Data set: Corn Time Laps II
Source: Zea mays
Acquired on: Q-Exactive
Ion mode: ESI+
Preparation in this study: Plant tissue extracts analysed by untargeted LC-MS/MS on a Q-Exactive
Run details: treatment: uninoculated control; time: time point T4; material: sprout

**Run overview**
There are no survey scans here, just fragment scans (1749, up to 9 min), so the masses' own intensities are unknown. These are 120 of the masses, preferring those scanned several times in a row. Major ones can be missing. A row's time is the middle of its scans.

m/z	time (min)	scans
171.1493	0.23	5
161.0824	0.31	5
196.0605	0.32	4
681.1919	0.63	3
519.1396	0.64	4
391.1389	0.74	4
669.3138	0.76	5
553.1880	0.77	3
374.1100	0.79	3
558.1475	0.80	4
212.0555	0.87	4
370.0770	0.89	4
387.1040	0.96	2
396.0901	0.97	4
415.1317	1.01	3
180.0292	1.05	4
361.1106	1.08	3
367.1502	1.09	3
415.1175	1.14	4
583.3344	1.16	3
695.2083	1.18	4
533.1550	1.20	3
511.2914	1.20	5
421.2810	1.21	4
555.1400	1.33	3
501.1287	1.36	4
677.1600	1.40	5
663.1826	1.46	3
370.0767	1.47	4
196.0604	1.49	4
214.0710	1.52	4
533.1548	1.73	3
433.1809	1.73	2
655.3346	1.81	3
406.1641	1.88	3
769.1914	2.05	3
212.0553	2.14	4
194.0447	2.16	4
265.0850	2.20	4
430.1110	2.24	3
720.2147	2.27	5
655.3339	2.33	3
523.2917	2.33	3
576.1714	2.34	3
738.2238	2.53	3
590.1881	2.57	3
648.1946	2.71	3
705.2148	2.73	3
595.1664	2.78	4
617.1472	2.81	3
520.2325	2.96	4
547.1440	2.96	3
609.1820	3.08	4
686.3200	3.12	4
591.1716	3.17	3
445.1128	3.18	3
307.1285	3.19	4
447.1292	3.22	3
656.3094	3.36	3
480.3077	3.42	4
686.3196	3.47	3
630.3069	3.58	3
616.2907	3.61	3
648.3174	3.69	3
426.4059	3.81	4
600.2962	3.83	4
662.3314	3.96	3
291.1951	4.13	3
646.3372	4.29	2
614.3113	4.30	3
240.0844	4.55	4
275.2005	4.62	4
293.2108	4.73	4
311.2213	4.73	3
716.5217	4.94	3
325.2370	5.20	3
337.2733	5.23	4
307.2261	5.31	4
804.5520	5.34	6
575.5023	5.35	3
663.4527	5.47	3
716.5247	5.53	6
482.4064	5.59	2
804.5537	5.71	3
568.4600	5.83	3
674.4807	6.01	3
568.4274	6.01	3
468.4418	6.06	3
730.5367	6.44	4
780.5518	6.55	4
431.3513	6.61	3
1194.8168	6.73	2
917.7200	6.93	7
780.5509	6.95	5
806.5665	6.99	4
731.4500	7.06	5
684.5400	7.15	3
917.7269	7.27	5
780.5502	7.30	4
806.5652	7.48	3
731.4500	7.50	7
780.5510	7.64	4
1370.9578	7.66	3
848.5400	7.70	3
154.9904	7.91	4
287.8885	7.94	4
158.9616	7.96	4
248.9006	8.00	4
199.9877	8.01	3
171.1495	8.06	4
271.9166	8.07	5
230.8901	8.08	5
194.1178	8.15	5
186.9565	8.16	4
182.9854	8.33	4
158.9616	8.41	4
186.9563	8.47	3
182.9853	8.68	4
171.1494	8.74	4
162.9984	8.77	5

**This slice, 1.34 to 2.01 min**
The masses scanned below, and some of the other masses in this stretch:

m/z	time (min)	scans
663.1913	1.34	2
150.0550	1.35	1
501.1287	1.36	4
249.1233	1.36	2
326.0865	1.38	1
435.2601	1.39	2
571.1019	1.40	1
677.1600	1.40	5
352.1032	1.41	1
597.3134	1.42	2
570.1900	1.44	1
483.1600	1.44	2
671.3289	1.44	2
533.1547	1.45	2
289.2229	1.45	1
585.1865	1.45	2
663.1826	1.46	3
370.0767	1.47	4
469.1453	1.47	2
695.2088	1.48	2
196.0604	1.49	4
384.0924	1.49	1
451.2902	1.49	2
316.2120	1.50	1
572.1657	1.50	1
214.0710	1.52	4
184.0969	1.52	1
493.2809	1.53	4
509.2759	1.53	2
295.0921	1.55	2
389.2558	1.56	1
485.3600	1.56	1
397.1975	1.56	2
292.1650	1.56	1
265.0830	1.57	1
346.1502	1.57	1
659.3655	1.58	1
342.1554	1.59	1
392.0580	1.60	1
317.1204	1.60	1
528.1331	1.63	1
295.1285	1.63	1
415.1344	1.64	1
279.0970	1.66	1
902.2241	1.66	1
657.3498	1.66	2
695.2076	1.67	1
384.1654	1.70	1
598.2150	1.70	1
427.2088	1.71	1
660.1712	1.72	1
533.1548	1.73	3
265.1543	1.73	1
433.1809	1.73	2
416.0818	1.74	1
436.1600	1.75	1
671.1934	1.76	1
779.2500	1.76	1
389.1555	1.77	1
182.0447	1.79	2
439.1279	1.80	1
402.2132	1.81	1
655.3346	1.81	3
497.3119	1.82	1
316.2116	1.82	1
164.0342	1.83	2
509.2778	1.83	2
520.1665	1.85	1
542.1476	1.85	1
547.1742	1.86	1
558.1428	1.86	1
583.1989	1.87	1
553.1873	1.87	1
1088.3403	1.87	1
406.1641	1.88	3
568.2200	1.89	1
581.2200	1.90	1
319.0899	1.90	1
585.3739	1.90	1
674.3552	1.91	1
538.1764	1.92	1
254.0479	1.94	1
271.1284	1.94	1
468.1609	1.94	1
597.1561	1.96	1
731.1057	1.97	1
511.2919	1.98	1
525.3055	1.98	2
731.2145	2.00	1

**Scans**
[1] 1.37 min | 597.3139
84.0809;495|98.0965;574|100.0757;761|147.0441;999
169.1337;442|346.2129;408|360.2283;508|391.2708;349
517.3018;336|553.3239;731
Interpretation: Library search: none. Candidate ion formulas, none certain: C28H45N4O10+ 0.22. Losses from the precursor: CO2 to 553.3239. Small ions: 169.1337 C9H17N2O+, 100.0757 C5H10NO+, 98.0965 C6H12N+, 84.0809 C5H10N+. Often a marker: 84.0809 (lysine or pipecolate immonium); isomers are possible.

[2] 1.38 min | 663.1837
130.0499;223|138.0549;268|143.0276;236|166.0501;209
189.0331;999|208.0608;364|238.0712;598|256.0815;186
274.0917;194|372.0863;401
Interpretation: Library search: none. Formula: undetermined. Small ions: 130.0499 C5H8NO3+.

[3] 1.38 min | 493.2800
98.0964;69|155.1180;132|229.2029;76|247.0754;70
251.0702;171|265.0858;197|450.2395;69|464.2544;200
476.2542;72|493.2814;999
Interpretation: Ion C28H37N4O4+, likely [M+H]+ of C28H36N4O4; structure open.
Chance of each structure for C28H36N4O4 [M+H]+:
- O=C1C2c3cc(ccc3OC2c2ccc(O)cc2)C2CC(O)=NCCCN1CCCCNCCCN2: 35%
- O=C1CC2NCCCNCCCCN(CCCN1)C(=O)C=Cc1ccc(O)c(c1)Oc1ccc2cc1: 6%
- O=C1CC2NCCCNCCCCN(CCCN1)C(=O)C1c3c(cccc32)OC1c1ccc(O)cc1: 5%
- none of these: 54%
Annotated peaks:
- 493.2814: C28H37N4O4+ precursor
- 476.2542: C28H34N3O4+
- 464.2544: C27H34N3O4+
- 450.2395: C26H32N3O4+
- 265.0858: C17H13O3+
- 251.0702: C16H11O3+
- 247.0754: C17H11O2+
- 229.2029: C11H25N4O+
- 155.1180: C8H15N2O+
- 98.0964: C6H12N+

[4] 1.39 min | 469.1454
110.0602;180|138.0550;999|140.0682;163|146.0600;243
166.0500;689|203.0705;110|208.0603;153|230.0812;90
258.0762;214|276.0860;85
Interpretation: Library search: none. Candidate ion formulas, none certain: C20H25N2O11+ 0.81. Top candidate: [M+H]+ of C20H24N2O11. If C20H25N2O11+: assigned ions: 276.0860 C14H14NO5+, 258.0762 C14H12NO4+, 230.0812 C13H12NO3+, 208.0603 C10H10NO4+, 203.0705 C12H11O3+, 166.0500 C8H8NO3+, 146.0600 C9H8NO+, 138.0550 C7H8NO2+, 110.0602 C6H8NO+.

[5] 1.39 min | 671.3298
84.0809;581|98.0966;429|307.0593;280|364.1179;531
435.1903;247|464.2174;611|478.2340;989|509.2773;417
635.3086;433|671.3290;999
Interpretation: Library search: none. Candidate ion formulas, none certain: C34H47N4O10+ 0.11. Losses from the precursor: 2 H2O to 635.3086, C6H10O5 to 509.2773. Small ions: 98.0966 C6H12N+, 84.0809 C5H10N+. Often a marker: 84.0809 (lysine or pipecolate immonium); isomers are possible.

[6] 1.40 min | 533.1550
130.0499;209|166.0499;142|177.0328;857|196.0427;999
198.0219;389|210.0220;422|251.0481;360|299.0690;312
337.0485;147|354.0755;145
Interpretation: Ion C20H29N4O11S+, likely [M+H]+ of C20H28N4O11S; structure open.
Annotated peaks:
- 354.0755: C14H16N3O6S+
- 337.0485: C14H13N2O6S+
- 299.0690: C12H15N2O5S+
- 210.0220: C9H8NO3S+
- 198.0219: C8H8NO3S+
- 196.0427: C9H10NO2S+
- 166.0499: C8H8NO3+
- 130.0499: C5H8NO3+

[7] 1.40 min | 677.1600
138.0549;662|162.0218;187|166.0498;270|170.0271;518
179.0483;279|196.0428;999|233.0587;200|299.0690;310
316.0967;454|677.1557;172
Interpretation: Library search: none. Formula: undetermined. Small ions: 138.0549 C7H8NO2+.

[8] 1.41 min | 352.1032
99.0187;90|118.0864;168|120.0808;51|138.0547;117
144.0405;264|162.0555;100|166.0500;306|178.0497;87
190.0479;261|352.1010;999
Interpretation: Composition C16H18NO8+; not identified further. Another ion of the same compound would help confirm this.
Annotated peaks:
- 352.1010: C16H18NO8+ precursor
- 178.0497: C9H8NO3+
- 166.0500: C8H8NO3+
- 162.0555: C9H8NO2+
- 138.0547: C7H8NO2+
- 120.0808: C8H10N+
- 118.0864: C5H12NO2+

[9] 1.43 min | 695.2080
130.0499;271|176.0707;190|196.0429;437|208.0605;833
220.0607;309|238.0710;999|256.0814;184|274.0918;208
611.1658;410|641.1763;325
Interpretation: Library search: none. Formula: undetermined. Losses from the precursor: 3 H2O to 641.1763. Small ions: 130.0499 C5H8NO3+.

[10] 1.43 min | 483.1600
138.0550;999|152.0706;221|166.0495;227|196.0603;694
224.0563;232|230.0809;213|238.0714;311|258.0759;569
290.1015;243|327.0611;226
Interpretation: Best ion formula, uncertain: C21H27N2O11+.
Annotated peaks:
- 290.1015: C15H16NO5+
- 258.0759: C14H12NO4+
- 238.0714: C11H12NO5+
- 230.0809: C13H12NO3+
- 224.0563: C10H10NO5+
- 196.0603: C9H10NO4+
- 166.0495: C8H8NO3+
- 152.0706: C8H10NO2+
- 138.0550: C7H8NO2+

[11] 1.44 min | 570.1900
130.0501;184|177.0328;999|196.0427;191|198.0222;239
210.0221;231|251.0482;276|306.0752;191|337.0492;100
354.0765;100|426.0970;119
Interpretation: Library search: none. Candidate ion formulas, none certain: C28H32N3O8S+ 0.16. Small ions: 130.0501 C5H8NO3+.

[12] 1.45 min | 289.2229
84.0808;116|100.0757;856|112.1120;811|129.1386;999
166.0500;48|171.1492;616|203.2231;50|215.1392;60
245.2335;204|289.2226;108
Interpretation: Ion C13H29N4O3+, likely [M+H]+ of C13H28N4O3; structure open. Likely class: Carboxylic acids and derivatives.
Chance of each structure for C13H28N4O3 [M+H]+:
- NCCCNCCCCNCCCNC(=O)CC(=O)O (in silico): 19%
- none of these: 81%
Annotated peaks:
- 289.2226: C13H29N4O3+ precursor
- 245.2335: C12H29N4O+
- 215.1392: C10H19N2O3+
- 203.2231: C10H27N4+
- 171.1492: C9H19N2O+
- 129.1386: C7H17N2+
- 112.1120: C7H14N+
- 100.0757: C5H10NO+
- 84.0808: C5H10N+

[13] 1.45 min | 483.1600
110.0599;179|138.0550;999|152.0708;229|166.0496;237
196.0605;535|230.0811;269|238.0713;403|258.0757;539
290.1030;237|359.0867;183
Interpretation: Best ion formula, uncertain: C21H27N2O11+.
Annotated peaks:
- 290.1030: C15H16NO5+
- 258.0757: C14H12NO4+
- 238.0713: C11H12NO5+
- 230.0811: C13H12NO3+
- 196.0605: C9H10NO4+
- 166.0496: C8H8NO3+
- 152.0708: C8H10NO2+
- 138.0550: C7H8NO2+
- 110.0599: C6H8NO+

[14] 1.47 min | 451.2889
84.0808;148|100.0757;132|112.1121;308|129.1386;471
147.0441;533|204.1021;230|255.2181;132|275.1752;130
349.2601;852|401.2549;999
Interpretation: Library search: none. Formula: undetermined. Small ions: 129.1386 C7H17N2+, 112.1121 C7H14N+, 100.0757 C5H10NO+, 84.0808 C5H10N+.

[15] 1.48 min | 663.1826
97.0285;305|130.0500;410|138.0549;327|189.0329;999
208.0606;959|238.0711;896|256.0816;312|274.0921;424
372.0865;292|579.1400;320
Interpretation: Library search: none. Formula: undetermined. Small ions: 130.0500 C5H8NO3+, 97.0285 C5H5O2+.

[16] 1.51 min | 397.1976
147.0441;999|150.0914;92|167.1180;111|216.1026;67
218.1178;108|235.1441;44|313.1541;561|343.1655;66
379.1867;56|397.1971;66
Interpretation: Ion C19H29N2O7+, likely [M+H]+ of C19H28N2O7; structure open. Likely class: Cinnamic acids and derivatives.
Chance of each structure for C19H28N2O7 [M+H]+:
- O=C(C=Cc1ccc(O)cc1)NCCCCNCC(=O)C(O)C(O)C(O)CO (in silico): 22%
- none of these: 78%
Annotated peaks:
- 397.1971: C19H29N2O7+ precursor
- 379.1867: C19H27N2O6+
- 343.1655: C19H23N2O4+
- 313.1541: C18H21N2O3+
- 235.1441: C13H19N2O2+
- 218.1178: C13H16NO2+
- 216.1026: C13H14NO2+
- 167.1180: C9H15N2O+
- 150.0914: C9H12NO+
- 147.0441: C9H7O2+

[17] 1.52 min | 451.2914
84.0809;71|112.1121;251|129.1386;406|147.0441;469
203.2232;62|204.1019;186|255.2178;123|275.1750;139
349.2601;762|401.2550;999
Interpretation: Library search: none. Candidate ion formulas, none certain: C23H39N4O5+ 0.54. Top candidate: [M+H]+ of C23H38N4O5. If C23H39N4O5+: fragments: 401.2550 C22H33N4O3+, 349.2601 C19H33N4O2+, 275.1750 C16H23N2O2+, 255.2178 C13H27N4O+, 204.1019 C12H14NO2+, 203.2232 C10H27N4+, 147.0441 C9H7O2+, 129.1386 C7H17N2+, 112.1121 C7H14N+, 84.0809 C5H10N+.

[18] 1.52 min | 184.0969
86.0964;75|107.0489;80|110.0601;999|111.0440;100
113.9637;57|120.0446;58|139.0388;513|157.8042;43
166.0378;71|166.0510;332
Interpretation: Composition C9H14NO3+; not identified further.
Annotated peaks:
- 139.0388: C7H7O3+
- 120.0446: C7H6NO+
- 111.0440: C6H7O2+
- 110.0601: C6H8NO+
- 107.0489: C7H7O+
- 86.0964: C5H12N+

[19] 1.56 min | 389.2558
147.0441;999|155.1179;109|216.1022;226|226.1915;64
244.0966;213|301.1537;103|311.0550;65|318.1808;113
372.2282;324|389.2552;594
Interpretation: Best ion formula, uncertain: C21H33N4O3+.
Annotated peaks:
- 389.2552: C21H33N4O3+ precursor
- 372.2282: C21H30N3O3+
- 318.1808: C17H24N3O3+
- 301.1537: C17H21N2O3+
- 244.0966: C14H14NO3+
- 226.1915: C12H24N3O+
- 216.1022: C13H14NO2+
- 155.1179: C8H15N2O+
- 147.0441: C9H7O2+

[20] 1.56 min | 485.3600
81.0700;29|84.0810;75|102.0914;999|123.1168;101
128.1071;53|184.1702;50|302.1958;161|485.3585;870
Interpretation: Likely CC1(C)CC(OC(=O)CCC(=O)OC2CC(C)(C)N(CCO)C(C)(C)C2)CC(C)(C)N1CCO (C26H48N2O6, [M+H]+). Likely class: Piperidines.
Chance of each structure for C26H48N2O6 [M+H]+:
- CC1(C)CC(OC(=O)CCC(=O)OC2CC(C)(C)N(CCO)C(C)(C)C2)CC(C)(C)N1CCO: 72%
- CCON1C(C)(C)CC(OC(=O)CCC(=O)OC2CC(C)(C)N(OCC)C(C)(C)C2)CC1(C)C: 4%
- none of these: 24%
Annotated peaks:
- 485.3585: C26H49N2O6+ precursor
- 302.1958: C15H28NO5+ (*OC(=O)CCC(=O)OC1CC(C)(C)N(CCO)C(C)(C)C1)
- 184.1702: C11H22NO+ (*C1CC(C)(C)N(CCO)C(C)(C)C1)
- 128.1071: C7H14NO+
- 123.1168: C9H15+
- 102.0914: C5H12NO+
- 84.0810: C5H10N+ tetrahydropyridinium (piperidine type)

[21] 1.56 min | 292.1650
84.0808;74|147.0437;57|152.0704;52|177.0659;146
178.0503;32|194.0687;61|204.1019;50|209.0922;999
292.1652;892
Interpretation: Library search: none. Candidate ion formulas, none certain: C15H22N3O3+ 0.71. If C15H22N3O3+: assigned product ions: 209.0922 C10H13N2O3+, 204.1019 C12H14NO2+, 177.0659 C9H9N2O2+, 152.0704 C8H10NO2+, 147.0437 C9H7O2+, 84.0808 C5H10N+.

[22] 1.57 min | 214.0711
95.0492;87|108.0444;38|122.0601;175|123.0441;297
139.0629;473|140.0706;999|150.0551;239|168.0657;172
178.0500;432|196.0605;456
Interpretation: Ion C9H12NO5+, likely [M+H]+ of C9H11NO5; structure open.
Annotated peaks:
- 196.0605: C9H10NO4+
- 178.0500: C9H8NO3+
- 168.0657: C8H10NO3+
- 150.0551: C8H8NO2+
- 140.0706: C7H10NO2+
- 139.0629: C7H9NO2+•
- 123.0441: C7H7O2+
- 122.0601: C7H8NO+
- 95.0492: C6H7O+

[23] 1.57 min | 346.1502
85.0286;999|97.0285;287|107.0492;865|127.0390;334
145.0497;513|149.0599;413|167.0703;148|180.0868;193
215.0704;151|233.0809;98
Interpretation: Composition C15H24NO8+; not identified further. Likely class: Organooxygen compounds.
Annotated peaks:
- 233.0809: C13H13O4+
- 215.0704: C13H11O3+
- 180.0868: C6H14NO5+
- 167.0703: C9H11O3+
- 149.0599: C9H9O2+
- 145.0497: C6H9O4+
- 127.0390: C6H7O3+
- 107.0492: C7H7O+
- 97.0285: C5H5O2+
- 85.0286: C4H5O2+

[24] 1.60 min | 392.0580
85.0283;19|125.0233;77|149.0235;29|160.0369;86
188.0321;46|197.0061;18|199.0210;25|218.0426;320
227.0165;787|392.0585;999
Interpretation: Best ion formula, uncertain: C15H15NNaO10+.
Annotated peaks:
- 392.0585: C15H15NNaO10+ precursor
- 227.0165: C7H8NaO7+
- 218.0426: C9H9NNaO4+
- 188.0321: C8H7NNaO3+
- 160.0369: C7H7NNaO2+
- 125.0233: C6H5O3+

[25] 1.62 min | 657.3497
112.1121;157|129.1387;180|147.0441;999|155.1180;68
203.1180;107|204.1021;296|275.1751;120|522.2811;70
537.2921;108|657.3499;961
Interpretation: Best ion formula, uncertain: C34H49N4O9+.
Chance of each structure for C34H48N4O9 [M+H]+:
- O=C1CC(c2ccc(O)cc2)NCCCNCCCCN(C(=O)C=Cc2ccc(OC3OC(CO)C(O)C(O)C3O)cc2)CCCN1 (in silico): 11%
- O=C1CC(c2ccc(OC3OC(CO)C(O)C(O)C3O)cc2)NCCCNCCCCN(C(=O)C=Cc2ccc(O)cc2)CCCN1 (in silico): 3%
- none of these: 86%
Annotated peaks:
- 657.3499: C34H49N4O9+ precursor
- 537.2921: C26H41N4O8+
- 522.2811: C26H40N3O8+
- 275.1751: C16H23N2O2+
- 204.1021: C12H14NO2+
- 203.1180: C12H15N2O+
- 155.1180: C8H15N2O+
- 147.0441: C9H7O2+
- 129.1387: C7H17N2+
- 112.1121: C7H14N+

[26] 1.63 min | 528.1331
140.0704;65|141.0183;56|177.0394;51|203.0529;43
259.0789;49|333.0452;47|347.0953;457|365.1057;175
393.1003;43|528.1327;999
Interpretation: Ion C20H27NNaO14+, likely [M+Na]+ of C20H27NO14; structure open. Likely class: Benzoxazines.
Chance of each structure for C20H27NO14 [M+Na]+:
- DIBOA + O-Hex-Hex, O=C1C(OC2OC(CO)C(OC3OC(CO)C(O)C(O)C3O)C(O)C2O)Oc2ccccc2N1O: 20%
- O=C1C(OC2OC(COC3OC(CO)C(O)C(O)C3O)C(O)C(O)C2O)Oc2ccccc2N1O (in silico): 8%
- none of these: 72%
Annotated peaks:
- 528.1327: C20H27NNaO14+ precursor
- 393.1003: C13H22NaO12+
- 365.1057: C12H22NaO11+
- 347.0953: C12H20NaO10+
- 333.0452: C12H13O11+
- 259.0789: C9H16NaO7+
- 203.0529: C6H12NaO6+
- 177.0394: C6H9O6+
- 141.0183: C6H5O4+
- 140.0704: C7H10NO2+

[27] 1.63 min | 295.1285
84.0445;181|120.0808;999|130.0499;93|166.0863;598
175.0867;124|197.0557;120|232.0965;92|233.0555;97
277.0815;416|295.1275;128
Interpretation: C14H18N2O5, seen as [M+H]+; assigned to Glutamylphenylalanine, NC(CCC(=O)NC(Cc1ccccc1)C(=O)O)C(=O)O.
Chance of each structure for C14H18N2O5 [M+H]+:
- Glutamylphenylalanine, NC(CCC(=O)NC(Cc1ccccc1)C(=O)O)C(=O)O: 100%
- none of these: 0%
Annotated peaks:
- 295.1275: C14H19N2O5+ precursor
- 233.0555: C11H9N2O4+
- 232.0965: C13H14NO3+
- 197.0557: C8H9N2O4+
- 175.0867: C10H11N2O+
- 166.0863: C9H12NO2+ (*NC(Cc1ccccc1)C(=O)O)
- 130.0499: C5H8NO3+ (*C(=O)CCC(N)C(=O)O)
- 120.0808: C8H10N+ phenylalanine immonium
- 84.0445: C4H6NO+

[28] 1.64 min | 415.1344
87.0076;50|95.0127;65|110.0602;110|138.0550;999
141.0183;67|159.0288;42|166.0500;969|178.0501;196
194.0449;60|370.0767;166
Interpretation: Best ion formula, uncertain: C17H23N2O10+. Another ion of the same compound would help confirm this.
Annotated peaks:
- 370.0767: C15H16NO10+
- 194.0449: C9H8NO4+
- 178.0501: C9H8NO3+
- 166.0500: C8H8NO3+
- 159.0288: C6H7O5+
- 141.0183: C6H5O4+
- 138.0550: C7H8NO2+
- 110.0602: C6H8NO+
- 95.0127: C5H3O2+
- 87.0076: C3H3O3+

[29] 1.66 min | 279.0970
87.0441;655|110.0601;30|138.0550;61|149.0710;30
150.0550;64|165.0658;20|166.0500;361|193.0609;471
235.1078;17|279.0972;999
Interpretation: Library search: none. Candidate ion formulas, none certain: C13H15N2O5+ 0.84. Top candidate: [M+H]+ of C13H14N2O5. If C13H15N2O5+: fragment formulas: 193.0609 C9H9N2O3+, 166.0500 C8H8NO3+, 150.0550 C8H8NO2+, 149.0710 C8H9N2O+, 138.0550 C7H8NO2+, 110.0601 C6H8NO+, 87.0441 C4H7O2+.

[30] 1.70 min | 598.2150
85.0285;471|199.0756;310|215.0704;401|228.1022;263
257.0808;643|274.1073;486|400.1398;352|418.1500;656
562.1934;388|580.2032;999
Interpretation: Best ion formula, uncertain: C27H36NO14+.
Annotated peaks:
- 580.2032: C27H34NO13+
- 562.1934: C27H32NO12+
- 418.1500: C21H24NO8+
- 400.1398: C21H22NO7+
- 274.1073: C15H16NO4+
- 257.0808: C15H13O4+
- 228.1022: C14H14NO2+
- 215.0704: C13H11O3+
- 199.0756: C13H11O2+
- 85.0285: C4H5O2+

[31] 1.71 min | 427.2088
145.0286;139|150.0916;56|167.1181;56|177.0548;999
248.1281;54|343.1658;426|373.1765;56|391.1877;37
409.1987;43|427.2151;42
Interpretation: Ion C20H31N2O8+, likely [M+H]+ of C20H30N2O8; structure open.
Chance of each structure for C20H30N2O8 [M+H]+:
- COc1cc(C=CC(=O)NCCCCNCC(=O)C(O)C(O)C(O)CO)ccc1O (in silico): 22%
- none of these: 78%
Annotated peaks:
- 409.1987: C20H29N2O7+
- 373.1765: C20H25N2O5+
- 343.1658: C19H23N2O4+
- 248.1281: C14H18NO3+
- 177.0548: C10H9O3+
- 167.1181: C9H15N2O+
- 150.0916: C9H12NO+
- 145.0286: C9H5O2+

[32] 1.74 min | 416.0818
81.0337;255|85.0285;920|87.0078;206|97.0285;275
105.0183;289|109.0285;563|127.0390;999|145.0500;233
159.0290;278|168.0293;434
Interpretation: Ion C16H18NO12+, likely [M+H]+ of C16H17NO12; structure open.
Annotated peaks:
- 168.0293: C7H6NO4+
- 159.0290: C6H7O5+
- 145.0500: C6H9O4+
- 127.0390: C6H7O3+
- 109.0285: C6H5O2+
- 105.0183: C3H5O4+
- 97.0285: C5H5O2+
- 87.0078: C3H3O3+
- 85.0285: C4H5O2+
- 81.0337: C5H5O+

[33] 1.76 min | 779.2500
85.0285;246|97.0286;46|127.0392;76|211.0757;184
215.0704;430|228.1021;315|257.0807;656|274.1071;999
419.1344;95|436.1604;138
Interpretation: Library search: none. Formula: undetermined. Small ions: 127.0392 C6H7O3+, 85.0285 C4H5O2+.

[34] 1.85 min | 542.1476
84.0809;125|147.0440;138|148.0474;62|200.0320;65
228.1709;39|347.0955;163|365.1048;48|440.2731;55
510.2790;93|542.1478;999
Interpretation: Best ion formula, uncertain: C21H29NNaO14+.
Annotated peaks:
- 542.1478: C21H29NNaO14+ precursor
- 365.1048: C12H22NaO11+
- 347.0955: C12H20NaO10+
- 200.0320: C9H7NNaO3+
- 147.0440: C9H7O2+
- 84.0809: C5H10N+

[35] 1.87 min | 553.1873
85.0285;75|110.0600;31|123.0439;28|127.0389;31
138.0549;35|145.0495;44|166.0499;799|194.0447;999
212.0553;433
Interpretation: [M+NH4]+ of C21H29NO15; a weak lead is DIBOA dihexose, COc1ccc2c(c1)OC(OC1OC(CO)C(O)C(OC3OC(CO)C(O)C(O)C3O)C1O)C(=O)N2O or something close to it. Likely class: Benzoxazines.
Chance of each structure for C21H29NO15 [M+NH4]+:
- DIBOA dihexose, COc1ccc2c(c1)OC(OC1OC(CO)C(O)C(OC3OC(CO)C(O)C(O)C3O)C1O)C(=O)N2O: 26%
- COc1ccc2c(c1)OC(OC1OC(CO)C(O)C(O)C1O)C(=O)N2OC1OC(CO)C(O)C(O)C1O: 13%
- COc1ccc2c(c1)OC(OC1OC(COC3OC(CO)C(O)C(O)C3O)C(O)C(O)C1O)C(=O)N2O (in silico): 5%
- COc1ccc2c(c1)OC(OC1OC(CO)C(OC3OC(CO)C(O)C(O)C3O)C(O)C1O)C(=O)N2O (in silico): 3%
- DIMBOA + O-Hex-Hex, COc1ccc2c(c1)OC(OC1OC(CO)C(O)C(O)C1OC1OC(CO)C(O)C(O)C1O)C(=O)N2O (in silico): 3%
- none of these: 50%
Annotated peaks:
- 212.0553: C9H10NO5+
- 194.0447: C9H8NO4+
- 166.0499: C8H8NO3+
- 145.0495: C6H9O4+
- 85.0285: C4H5O2+

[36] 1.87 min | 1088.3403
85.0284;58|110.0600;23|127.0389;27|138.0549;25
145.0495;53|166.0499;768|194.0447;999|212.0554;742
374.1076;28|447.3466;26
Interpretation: Comes out with scan 35, and together they fit one molecule, C21H29NO15, as [M+NH4]+ there and [2M+NH4]+ here. The ion is then C42H62N3O30+.
Annotated peaks:
- 212.0554: C9H10NO5+
- 194.0447: C9H8NO4+
- 166.0499: C8H8NO3+
- 145.0495: C6H9O4+
- 85.0284: C4H5O2+

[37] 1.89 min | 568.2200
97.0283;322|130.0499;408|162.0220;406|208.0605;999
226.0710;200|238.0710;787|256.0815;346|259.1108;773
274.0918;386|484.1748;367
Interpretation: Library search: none. Candidate ion formulas, none certain: C27H38NO10S+ 0.64. Top candidate: [M+H]+ of C27H37NO10S. If C27H38NO10S+: fragment formulas: 274.0918 C11H16NO7+, 259.1108 C19H15O+, 256.0815 C11H14NO6+, 238.0710 C11H12NO5+, 226.0710 C10H12NO5+, 208.0605 C10H10NO4+, 162.0220 C5H8NO3S+, 130.0499 C5H8NO3+, 97.0283 C5H5O2+.

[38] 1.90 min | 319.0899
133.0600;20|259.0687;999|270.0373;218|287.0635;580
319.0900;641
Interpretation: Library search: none. Candidate ion formulas, none certain: C13H16N2NaO6+ 0.30; C8H20N2O9P+ 0.11. Losses from the precursor: CH4O to 287.0635, C2H4O2 to 259.0687.

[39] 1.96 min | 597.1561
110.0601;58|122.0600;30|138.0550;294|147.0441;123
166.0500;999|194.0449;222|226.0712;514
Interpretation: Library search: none. Candidate ion formulas, none certain: C25H29N2O15+ 0.45. Small ions: 138.0550 C7H8NO2+, 110.0601 C6H8NO+.

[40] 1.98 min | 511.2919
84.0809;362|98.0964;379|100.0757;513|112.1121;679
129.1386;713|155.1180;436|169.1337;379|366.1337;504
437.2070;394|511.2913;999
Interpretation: Best ion formula, uncertain: C28H39N4O5+. A better scan would help confirm this.
Chance of each structure for C28H38N4O5 [M+H]+:
- NCCCNCCCCNCCCN(C(=O)C=Cc1ccc(O)cc1)C(=O)C=Cc1ccc(O)c(O)c1: 13%
- O=C1CC(c2ccc(O)cc2)NCCCNCCCCN(C(=O)C=Cc2ccc(O)c(O)c2)CCCN1 (in silico): 3%
- none of these: 84%
Annotated peaks:
- 511.2913: C28H39N4O5+ precursor
- 437.2070: C25H29N2O5+
- 366.1337: C21H20NO5+
- 169.1337: C9H17N2O+
- 155.1180: C8H15N2O+
- 129.1386: C7H17N2+
- 112.1121: C7H14N+
- 100.0757: C5H10NO+
- 98.0964: C6H12N+
- 84.0809: C5H10N+

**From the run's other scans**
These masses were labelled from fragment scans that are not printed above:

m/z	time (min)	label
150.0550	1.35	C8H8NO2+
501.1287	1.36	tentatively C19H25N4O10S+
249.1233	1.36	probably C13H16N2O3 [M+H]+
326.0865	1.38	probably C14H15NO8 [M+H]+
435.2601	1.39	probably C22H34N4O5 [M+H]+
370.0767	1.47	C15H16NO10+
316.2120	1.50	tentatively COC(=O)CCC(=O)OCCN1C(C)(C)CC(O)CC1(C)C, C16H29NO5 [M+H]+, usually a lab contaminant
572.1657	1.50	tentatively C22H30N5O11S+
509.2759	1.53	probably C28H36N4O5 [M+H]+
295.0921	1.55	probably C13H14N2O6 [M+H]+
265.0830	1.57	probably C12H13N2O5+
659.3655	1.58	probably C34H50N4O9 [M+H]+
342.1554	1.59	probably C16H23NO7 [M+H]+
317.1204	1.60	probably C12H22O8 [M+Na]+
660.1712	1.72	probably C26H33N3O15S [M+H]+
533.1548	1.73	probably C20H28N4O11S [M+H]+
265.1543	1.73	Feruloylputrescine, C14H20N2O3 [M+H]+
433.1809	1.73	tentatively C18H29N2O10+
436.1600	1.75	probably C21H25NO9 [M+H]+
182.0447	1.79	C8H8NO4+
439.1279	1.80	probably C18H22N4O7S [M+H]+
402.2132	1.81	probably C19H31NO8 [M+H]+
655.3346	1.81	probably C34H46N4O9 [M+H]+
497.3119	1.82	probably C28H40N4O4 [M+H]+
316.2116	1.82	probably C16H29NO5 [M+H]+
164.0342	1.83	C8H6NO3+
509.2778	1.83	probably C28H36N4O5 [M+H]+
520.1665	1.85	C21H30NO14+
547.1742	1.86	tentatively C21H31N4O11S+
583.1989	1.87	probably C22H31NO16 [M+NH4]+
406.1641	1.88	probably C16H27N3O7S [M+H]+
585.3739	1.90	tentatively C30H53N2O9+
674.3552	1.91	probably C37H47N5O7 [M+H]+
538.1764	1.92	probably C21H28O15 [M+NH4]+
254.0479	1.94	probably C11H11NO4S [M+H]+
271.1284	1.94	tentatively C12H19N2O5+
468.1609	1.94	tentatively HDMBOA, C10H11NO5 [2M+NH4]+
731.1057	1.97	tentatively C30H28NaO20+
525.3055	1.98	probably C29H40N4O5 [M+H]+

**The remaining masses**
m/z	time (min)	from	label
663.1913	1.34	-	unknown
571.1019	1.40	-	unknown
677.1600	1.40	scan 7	unknown
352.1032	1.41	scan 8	probably C16H18NO8+
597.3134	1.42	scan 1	unknown
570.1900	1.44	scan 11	unknown
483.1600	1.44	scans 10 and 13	tentatively C21H27N2O11+
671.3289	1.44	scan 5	unknown
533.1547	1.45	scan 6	probably C20H28N4O11S [M+H]+
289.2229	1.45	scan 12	probably C13H28N4O3 [M+H]+
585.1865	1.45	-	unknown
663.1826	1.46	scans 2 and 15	unknown
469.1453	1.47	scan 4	unknown
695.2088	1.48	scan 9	unknown
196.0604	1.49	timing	probably [M+H-H2O]+ of the molecule that gives 214.0710 (C9H11NO5)
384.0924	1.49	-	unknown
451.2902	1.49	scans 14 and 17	unknown
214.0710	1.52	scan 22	probably C9H11NO5 [M+H]+
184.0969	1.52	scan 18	C9H14NO3+
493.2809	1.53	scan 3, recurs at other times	probably C28H36N4O4 [M+H]+ (perhaps background, or a peak's tail)
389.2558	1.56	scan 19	tentatively C21H33N4O3+
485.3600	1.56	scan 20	likely CC1(C)CC(OC(=O)CCC(=O)OC2CC(C)(C)N(CCO)C(C)(C)C2)CC(C)(C)N1CCO, C26H48N2O6 [M+H]+, usually a lab contaminant
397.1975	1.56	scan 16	probably C19H28N2O7 [M+H]+
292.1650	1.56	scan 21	unknown
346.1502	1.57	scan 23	C15H24NO8+
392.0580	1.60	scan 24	tentatively C15H15NNaO10+
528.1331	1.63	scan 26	probably C20H27NO14 [M+Na]+
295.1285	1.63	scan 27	Glutamylphenylalanine, C14H18N2O5 [M+H]+
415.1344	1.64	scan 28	tentatively C17H23N2O10+
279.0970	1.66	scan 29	unknown
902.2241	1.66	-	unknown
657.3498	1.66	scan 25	tentatively C34H49N4O9+
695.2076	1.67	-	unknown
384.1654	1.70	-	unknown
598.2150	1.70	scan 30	tentatively C27H36NO14+
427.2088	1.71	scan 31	probably C20H30N2O8 [M+H]+
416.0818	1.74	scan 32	probably C16H17NO12 [M+H]+
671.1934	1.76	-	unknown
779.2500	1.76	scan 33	unknown
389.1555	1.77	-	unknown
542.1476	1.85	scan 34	tentatively C21H29NNaO14+
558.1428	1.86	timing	probably [M+Na]+ of the molecule that gives 553.1873 (tentatively DIBOA dihexose or an isomer)
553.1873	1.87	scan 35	tentatively DIBOA dihexose or an isomer, C21H29NO15 [M+NH4]+
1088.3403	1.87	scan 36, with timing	probably [2M+NH4]+ of the molecule that gives 553.1873 (tentatively DIBOA dihexose or an isomer)
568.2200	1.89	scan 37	unknown
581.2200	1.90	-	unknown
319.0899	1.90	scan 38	unknown
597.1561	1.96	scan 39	unknown
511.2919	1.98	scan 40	tentatively C28H39N4O5+
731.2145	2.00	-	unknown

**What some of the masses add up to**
- At 1.52 min, 2 masses probably come from one molecule, C9H11NO5: 214.0710 [M+H]+ and 196.0604 [M+H-H2O]+.
- At 1.87 min, 3 masses probably come from one molecule, tentatively DIBOA dihexose or an isomer (C21H29NO15): 553.1873 [M+NH4]+, 558.1428 [M+Na]+ and 1088.3403 [2M+NH4]+.